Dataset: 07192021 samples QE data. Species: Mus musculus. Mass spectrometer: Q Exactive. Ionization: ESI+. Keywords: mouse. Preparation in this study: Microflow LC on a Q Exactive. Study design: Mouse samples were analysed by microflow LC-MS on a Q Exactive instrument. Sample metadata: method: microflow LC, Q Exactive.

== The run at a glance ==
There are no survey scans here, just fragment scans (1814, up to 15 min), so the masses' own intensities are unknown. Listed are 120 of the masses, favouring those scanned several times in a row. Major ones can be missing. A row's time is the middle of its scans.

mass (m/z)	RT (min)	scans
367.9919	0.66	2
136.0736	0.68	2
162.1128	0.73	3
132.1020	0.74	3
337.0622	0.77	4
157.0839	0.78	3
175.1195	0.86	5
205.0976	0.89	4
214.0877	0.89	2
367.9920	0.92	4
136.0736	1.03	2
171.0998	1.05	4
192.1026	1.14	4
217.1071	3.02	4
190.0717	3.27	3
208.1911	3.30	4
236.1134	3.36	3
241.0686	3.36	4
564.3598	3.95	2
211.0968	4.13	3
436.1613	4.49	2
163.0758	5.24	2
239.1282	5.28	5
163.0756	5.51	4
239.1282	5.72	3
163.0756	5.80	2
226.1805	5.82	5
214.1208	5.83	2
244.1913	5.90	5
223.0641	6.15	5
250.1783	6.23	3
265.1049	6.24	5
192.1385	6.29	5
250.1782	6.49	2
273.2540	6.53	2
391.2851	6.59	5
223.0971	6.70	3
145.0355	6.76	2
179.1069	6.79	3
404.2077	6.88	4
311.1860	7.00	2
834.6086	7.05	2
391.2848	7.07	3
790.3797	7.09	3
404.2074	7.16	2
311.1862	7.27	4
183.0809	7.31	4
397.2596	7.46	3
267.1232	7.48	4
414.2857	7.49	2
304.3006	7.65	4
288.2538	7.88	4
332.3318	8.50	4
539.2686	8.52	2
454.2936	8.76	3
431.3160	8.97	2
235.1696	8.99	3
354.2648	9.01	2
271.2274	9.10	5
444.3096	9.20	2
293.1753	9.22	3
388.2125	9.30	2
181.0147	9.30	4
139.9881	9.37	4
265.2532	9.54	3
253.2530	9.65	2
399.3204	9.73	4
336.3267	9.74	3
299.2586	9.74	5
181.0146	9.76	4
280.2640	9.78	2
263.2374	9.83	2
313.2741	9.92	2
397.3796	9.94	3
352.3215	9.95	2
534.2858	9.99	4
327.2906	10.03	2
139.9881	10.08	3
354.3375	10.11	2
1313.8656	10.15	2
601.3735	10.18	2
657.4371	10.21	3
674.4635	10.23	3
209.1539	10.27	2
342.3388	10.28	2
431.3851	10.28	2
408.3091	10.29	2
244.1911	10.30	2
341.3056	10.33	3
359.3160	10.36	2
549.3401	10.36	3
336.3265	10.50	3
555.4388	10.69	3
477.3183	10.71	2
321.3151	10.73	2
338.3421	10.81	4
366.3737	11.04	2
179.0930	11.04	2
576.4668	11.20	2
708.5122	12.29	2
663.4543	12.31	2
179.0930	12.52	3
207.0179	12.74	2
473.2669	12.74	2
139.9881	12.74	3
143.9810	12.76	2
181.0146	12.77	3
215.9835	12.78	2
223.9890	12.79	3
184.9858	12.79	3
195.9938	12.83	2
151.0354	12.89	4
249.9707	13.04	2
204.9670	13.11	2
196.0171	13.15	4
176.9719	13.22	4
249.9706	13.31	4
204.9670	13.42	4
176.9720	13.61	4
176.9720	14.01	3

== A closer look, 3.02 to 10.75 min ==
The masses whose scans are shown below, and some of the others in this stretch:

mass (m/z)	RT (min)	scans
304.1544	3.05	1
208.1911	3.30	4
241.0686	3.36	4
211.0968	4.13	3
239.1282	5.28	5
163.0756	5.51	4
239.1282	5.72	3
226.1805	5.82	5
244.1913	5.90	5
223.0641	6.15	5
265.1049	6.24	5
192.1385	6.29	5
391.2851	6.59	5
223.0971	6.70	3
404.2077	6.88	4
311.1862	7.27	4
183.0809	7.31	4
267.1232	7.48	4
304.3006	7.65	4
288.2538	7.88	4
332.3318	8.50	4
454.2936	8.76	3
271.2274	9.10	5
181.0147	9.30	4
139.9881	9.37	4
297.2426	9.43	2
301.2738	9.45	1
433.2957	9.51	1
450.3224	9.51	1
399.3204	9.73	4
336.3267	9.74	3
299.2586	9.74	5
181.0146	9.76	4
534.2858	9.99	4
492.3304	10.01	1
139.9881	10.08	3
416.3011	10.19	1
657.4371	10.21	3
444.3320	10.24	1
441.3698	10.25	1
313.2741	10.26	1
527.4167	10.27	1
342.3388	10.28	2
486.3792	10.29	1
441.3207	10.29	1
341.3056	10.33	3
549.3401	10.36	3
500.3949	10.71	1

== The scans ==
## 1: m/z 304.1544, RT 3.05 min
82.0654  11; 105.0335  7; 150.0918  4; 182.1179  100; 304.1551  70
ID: C17H21NO4, seen as [M+H]+. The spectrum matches Cocaine, COC(=O)C1C(OC(=O)c2ccccc2)CC2CCC1N2C (MSI level 2). Belongs to Benzene and substituted derivatives.
Peaks: 82.0654 C5H8N+ | 105.0335 C7H5O+ benzoyl | 150.0918 C9H12NO+ | 182.1179 C10H16NO2+ | 304.1551 precursor

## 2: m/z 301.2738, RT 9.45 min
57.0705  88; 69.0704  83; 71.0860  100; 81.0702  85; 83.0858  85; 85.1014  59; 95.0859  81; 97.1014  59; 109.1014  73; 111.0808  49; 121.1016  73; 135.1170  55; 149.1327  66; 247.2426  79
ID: C18H37O3+; most likely C18H36O3 as [M+H]+. No structure assigned. Likely class: Fatty Acyls.
Structure candidates for C18H36O3 [M+H]+, most likely first: 18-hydroxyoctadecanoic acid, O=C(O)CCCCCCCCCCCCCCCCCO: 0.13 | 10(S)-Hydroxyoctadecanoic acid, CCCCCCCCC(O)CCCCCCCCC(=O)O: 0.07 | not listed: 0.80
Peaks: 57.0705 C4H9+ | 69.0704 C5H9+ | 71.0860 C5H11+ | 81.0702 C6H9+ | 83.0858 C6H11+ | 85.1014 C6H13+ | 95.0859 C7H11+ | 97.1014 C7H13+ | 109.1014 C8H13+ | 111.0808 C7H11O+ | 121.1016 C9H13+ | 135.1170 C10H15+ | 149.1327 C11H17+ | 247.2426 C18H31+ (loss of 3 H2O)

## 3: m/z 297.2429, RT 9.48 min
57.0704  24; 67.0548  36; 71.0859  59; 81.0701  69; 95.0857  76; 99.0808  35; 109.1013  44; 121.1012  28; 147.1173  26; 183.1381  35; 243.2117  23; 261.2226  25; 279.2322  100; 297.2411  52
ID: [M+H-H2O]+ of FA 18:1;O2, C18H34O4; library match, given at the level the spectrum supports. Ambiguous: 8-hydroxy-8-(3-octyloxiran-2-yl)octanoic acid fits too. Compound class: fatty acid.
Peaks: 57.0704 C4H9+ | 67.0548 C5H7+ | 71.0859 C5H11+ | 81.0701 C6H9+ | 95.0857 C7H11+ | 99.0808 C6H11O+ | 109.1013 C8H13+ | 121.1012 C9H13+ | 147.1173 C11H15+ | 243.2117 C18H27+ (loss of 3 H2O) | 261.2226 C18H29O+ (loss of 2 H2O) | 279.2322 C18H31O2+ (loss of H2O) | 297.2411 precursor

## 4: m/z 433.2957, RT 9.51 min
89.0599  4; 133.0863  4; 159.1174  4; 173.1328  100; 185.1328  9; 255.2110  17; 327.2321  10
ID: [M+H]+ of C26H40O5; best candidate, uncertain: CC(C)c1ccc2c(c1)CCC1C(C)(C(=O)OCCOCCOCCO)CCCC21C. Likely class: Prenol lipids.
Structure candidates for C26H40O5 [M+H]+, most likely first: CC(C)c1ccc2c(c1)CCC1C(C)(C(=O)OCCOCCOCCO)CCCC21C: 0.69 | not listed: 0.31
Peaks: 159.1174 C12H15+ | 173.1328 C13H17+ | 185.1328 C14H17+ | 255.2110 C19H27+ | 327.2321 C22H31O2+

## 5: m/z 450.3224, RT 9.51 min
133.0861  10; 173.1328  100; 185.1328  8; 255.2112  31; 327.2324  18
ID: Elutes with scan 4, and the two masses fit one molecule, C26H40O5, as [M+H]+ there and [M+NH4]+ here. The ion is then C26H44NO5+.
Peaks: 173.1328 C13H17+ | 185.1328 C14H17+ | 255.2112 C19H27+

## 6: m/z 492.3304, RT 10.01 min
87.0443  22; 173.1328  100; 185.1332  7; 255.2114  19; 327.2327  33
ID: C28H46NO6+; most likely C28H42O6 as [M+NH4]+. No structure assigned. Likely class: Prenol lipids.
Structure candidates for C28H42O6 [M+NH4]+, most likely first: CC(=O)OCCOCCOCCOC(=O)C1(C)CCCC2(C)c3ccc(C(C)C)cc3CCC12 (in silico): 0.23 | not listed: 0.77
Peaks: 87.0443 C4H7O2+ | 173.1328 C13H17+ | 185.1332 C14H17+ | 255.2114 C19H27+ | 327.2327 C22H31O2+

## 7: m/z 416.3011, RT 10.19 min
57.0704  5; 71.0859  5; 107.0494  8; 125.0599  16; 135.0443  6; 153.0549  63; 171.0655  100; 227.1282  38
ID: Composition C22H42NO6+; not identified further. Likely class: Carboxylic acids and derivatives.
Peaks: 57.0704 C4H9+ | 71.0859 C5H11+ | 107.0494 C7H7O+ | 125.0599 C7H9O2+ | 135.0443 C8H7O2+ | 153.0549 C8H9O3+ | 171.0655 C8H11O4+ | 227.1282 C12H19O4+

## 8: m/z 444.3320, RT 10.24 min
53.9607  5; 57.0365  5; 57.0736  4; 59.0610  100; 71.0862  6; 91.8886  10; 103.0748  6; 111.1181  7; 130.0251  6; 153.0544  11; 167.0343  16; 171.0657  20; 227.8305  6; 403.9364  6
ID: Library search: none. Formula: undetermined. Low-mass fragments fit 171.0657 C8H11O4+, 153.0544 C8H9O3+, 71.0862 C5H11+, 59.0610 C2H7N2+.

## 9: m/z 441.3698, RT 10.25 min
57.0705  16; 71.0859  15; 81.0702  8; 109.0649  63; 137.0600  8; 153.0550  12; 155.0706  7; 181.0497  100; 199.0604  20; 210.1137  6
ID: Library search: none. Formula: undetermined. Low-mass fragments fit 155.0706 C8H11O3+, 153.0550 C8H9O3+, 137.0600 C8H9O2+, 109.0649 C7H9O+, 81.0702 C6H9+, 71.0859 C5H11+, 57.0705 C4H9+.

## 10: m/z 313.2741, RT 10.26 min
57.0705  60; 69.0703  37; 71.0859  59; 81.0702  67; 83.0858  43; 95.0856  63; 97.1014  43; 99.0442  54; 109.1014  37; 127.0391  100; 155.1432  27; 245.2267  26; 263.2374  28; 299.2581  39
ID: Composition C19H37O3+; not identified further.
Peaks: 57.0705 C4H9+ | 69.0703 C5H9+ | 71.0859 C5H11+ | 81.0702 C6H9+ | 83.0858 C6H11+ | 95.0856 C7H11+ | 97.1014 C7H13+ | 99.0442 C5H7O2+ | 109.1014 C8H13+ | 155.1432 C10H19O+ | 245.2267 C18H29+ | 263.2374 C18H31O+ | 299.2581 C18H35O3+ (loss of CH2)

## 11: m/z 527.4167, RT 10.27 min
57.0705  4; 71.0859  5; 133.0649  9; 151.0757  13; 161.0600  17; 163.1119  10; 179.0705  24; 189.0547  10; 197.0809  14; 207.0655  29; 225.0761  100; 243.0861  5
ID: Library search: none. Formula: undetermined. Low-mass fragments fit 163.1119 C11H15O+, 151.0757 C9H11O2+.

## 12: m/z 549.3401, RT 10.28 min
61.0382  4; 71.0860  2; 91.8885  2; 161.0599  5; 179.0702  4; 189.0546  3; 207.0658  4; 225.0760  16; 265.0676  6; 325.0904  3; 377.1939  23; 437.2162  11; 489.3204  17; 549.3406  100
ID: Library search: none. Formula: undetermined. Low-mass fragments fit 71.0860 C5H11+.

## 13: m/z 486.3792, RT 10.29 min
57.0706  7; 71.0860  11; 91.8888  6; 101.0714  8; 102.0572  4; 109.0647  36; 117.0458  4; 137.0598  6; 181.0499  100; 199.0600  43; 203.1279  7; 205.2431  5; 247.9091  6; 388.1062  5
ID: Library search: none. Formula: undetermined. Low-mass fragments fit 109.0647 C7H9O+, 101.0714 C4H9N2O+, 71.0860 C5H11+.

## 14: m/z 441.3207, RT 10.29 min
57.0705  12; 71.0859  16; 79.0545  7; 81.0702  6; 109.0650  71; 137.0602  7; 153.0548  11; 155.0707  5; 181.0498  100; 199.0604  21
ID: Tentative composition C25H45O6+.
Structure candidates for C25H44O6 [M+H]+, most likely first: 3,4-bis(2-ethylhexoxycarbonyl)cyclohexane-1-carboxylic acid, CCCCC(CC)COC(=O)C1CCC(C(=O)O)CC1C(=O)OCC(CC)CCCC: 0.09 | 3,5-bis(2-ethylhexoxycarbonyl)cyclohexane-1-carboxylic acid, CCCCC(CC)COC(=O)C1CC(C(=O)O)CC(C(=O)OCC(CC)CCCC)C1: 0.05 | 2,5-bis(2-ethylhexoxycarbonyl)cyclohexane-1-carboxylic acid, CCCCC(CC)COC(=O)C1CCC(C(=O)OCC(CC)CCCC)C(C(=O)O)C1: 0.05 | CC(C)CCCCCOC(=O)C1CCC(C(=O)O)CC1C(=O)OCCCCCC(C)C: 0.04 | 3,4-bis(octoxycarbonyl)cyclohexane-1-carboxylic acid, CCCCCCCCOC(=O)C1CCC(C(=O)O)CC1C(=O)OCCCCCCCC: 0.03 | not listed: 0.74
Peaks: 57.0705 C4H9+ | 71.0859 C5H11+ | 79.0545 C6H7+ | 81.0702 C6H9+ | 109.0650 C7H9O+ | 137.0602 C8H9O2+ | 153.0548 C8H9O3+ | 155.0707 C8H11O3+ | 181.0498 C9H9O4+ | 199.0604 C9H11O5+

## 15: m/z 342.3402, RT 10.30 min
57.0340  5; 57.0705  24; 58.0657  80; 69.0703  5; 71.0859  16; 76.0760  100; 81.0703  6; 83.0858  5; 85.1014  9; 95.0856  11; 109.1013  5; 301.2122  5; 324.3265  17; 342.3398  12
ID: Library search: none. Formula: undetermined. Low-mass fragments fit 109.1013 C8H13+, 95.0856 C7H11+, 85.1014 C6H13+, 83.0858 C6H11+, 81.0703 C6H9+, 76.0760 C3H10NO+, 71.0859 C5H11+, 58.0657 C3H8N+, 57.0705 C4H9+, 57.0340 C3H5O+.

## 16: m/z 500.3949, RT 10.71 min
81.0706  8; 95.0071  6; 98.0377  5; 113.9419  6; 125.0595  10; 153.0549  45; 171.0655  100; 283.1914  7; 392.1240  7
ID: C28H54NO6+; most likely C28H50O6 as [M+NH4]+. No structure assigned. Likely class: Carboxylic acids and derivatives.
Peaks: 81.0706 C6H9+ | 125.0595 C7H9O2+ | 153.0549 C8H9O3+ | 171.0655 C8H11O4+ | 283.1914 C16H27O4+

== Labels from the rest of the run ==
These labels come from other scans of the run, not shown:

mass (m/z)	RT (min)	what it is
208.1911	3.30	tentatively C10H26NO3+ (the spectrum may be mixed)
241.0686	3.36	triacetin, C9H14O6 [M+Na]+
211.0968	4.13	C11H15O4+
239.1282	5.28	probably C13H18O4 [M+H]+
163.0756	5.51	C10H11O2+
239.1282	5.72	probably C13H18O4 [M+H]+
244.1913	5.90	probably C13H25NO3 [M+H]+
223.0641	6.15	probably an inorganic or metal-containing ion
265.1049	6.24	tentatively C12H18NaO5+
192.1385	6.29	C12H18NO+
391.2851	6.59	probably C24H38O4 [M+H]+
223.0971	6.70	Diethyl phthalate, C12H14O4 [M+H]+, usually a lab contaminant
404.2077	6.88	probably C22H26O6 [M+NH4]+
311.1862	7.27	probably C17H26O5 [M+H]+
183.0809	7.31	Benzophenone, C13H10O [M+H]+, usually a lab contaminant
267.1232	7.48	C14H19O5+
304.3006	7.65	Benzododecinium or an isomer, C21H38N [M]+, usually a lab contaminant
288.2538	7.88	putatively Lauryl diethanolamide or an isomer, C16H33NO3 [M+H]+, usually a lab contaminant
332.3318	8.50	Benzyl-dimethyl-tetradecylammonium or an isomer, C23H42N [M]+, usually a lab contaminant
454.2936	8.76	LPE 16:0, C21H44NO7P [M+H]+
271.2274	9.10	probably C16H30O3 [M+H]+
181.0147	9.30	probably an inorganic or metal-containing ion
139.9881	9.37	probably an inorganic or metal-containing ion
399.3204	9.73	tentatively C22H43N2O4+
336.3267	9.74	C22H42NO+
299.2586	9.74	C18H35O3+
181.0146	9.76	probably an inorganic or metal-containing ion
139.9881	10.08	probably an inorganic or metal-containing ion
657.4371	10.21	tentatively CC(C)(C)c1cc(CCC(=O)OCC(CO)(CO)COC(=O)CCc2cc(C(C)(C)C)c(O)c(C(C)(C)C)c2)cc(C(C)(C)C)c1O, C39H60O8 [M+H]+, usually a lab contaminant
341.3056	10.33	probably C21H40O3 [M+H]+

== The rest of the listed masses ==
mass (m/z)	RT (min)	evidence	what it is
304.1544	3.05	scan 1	putatively Cocaine, C17H21NO4 [M+H]+
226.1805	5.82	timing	probably [M+H-H2O]+ of the molecule that gives 244.1913 (C13H25NO3)
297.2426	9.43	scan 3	putatively FA 18:1;O2 or an isomer, C18H34O4 [M+H-H2O]+
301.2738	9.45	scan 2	probably C18H36O3 [M+H]+
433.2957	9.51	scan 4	tentatively CC(C)c1ccc2c(c1)CCC1C(C)(C(=O)OCCOCCOCCO)CCCC21C, C26H40O5 [M+H]+, usually a lab contaminant
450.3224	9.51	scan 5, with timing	probably [M+NH4]+ of the molecule that gives 433.2957 (C26H40O5), usually a lab contaminant
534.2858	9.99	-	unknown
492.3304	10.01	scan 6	probably C28H42O6 [M+NH4]+
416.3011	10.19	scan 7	C22H42NO6+
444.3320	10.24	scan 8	unknown
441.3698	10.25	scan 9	unknown
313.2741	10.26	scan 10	C19H37O3+
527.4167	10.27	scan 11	unknown
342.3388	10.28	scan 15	unknown
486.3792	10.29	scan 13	unknown
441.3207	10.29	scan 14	tentatively C25H45O6+
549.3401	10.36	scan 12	unknown
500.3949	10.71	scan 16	probably C28H50O6 [M+NH4]+

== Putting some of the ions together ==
- At 5.90 min, 2 masses probably come from one molecule, C13H25NO3: 244.1913 [M+H]+ and 226.1805 [M+H-H2O]+.
- At 9.51 min, 2 masses probably come from one molecule, tentatively CC(C)c1ccc2c(c1)CCC1C(C)(C(=O)OCCOCCOCCO)CCCC21C (C26H40O5), usually a lab contaminant: 433.2957 [M+H]+ and 450.3224 [M+NH4]+.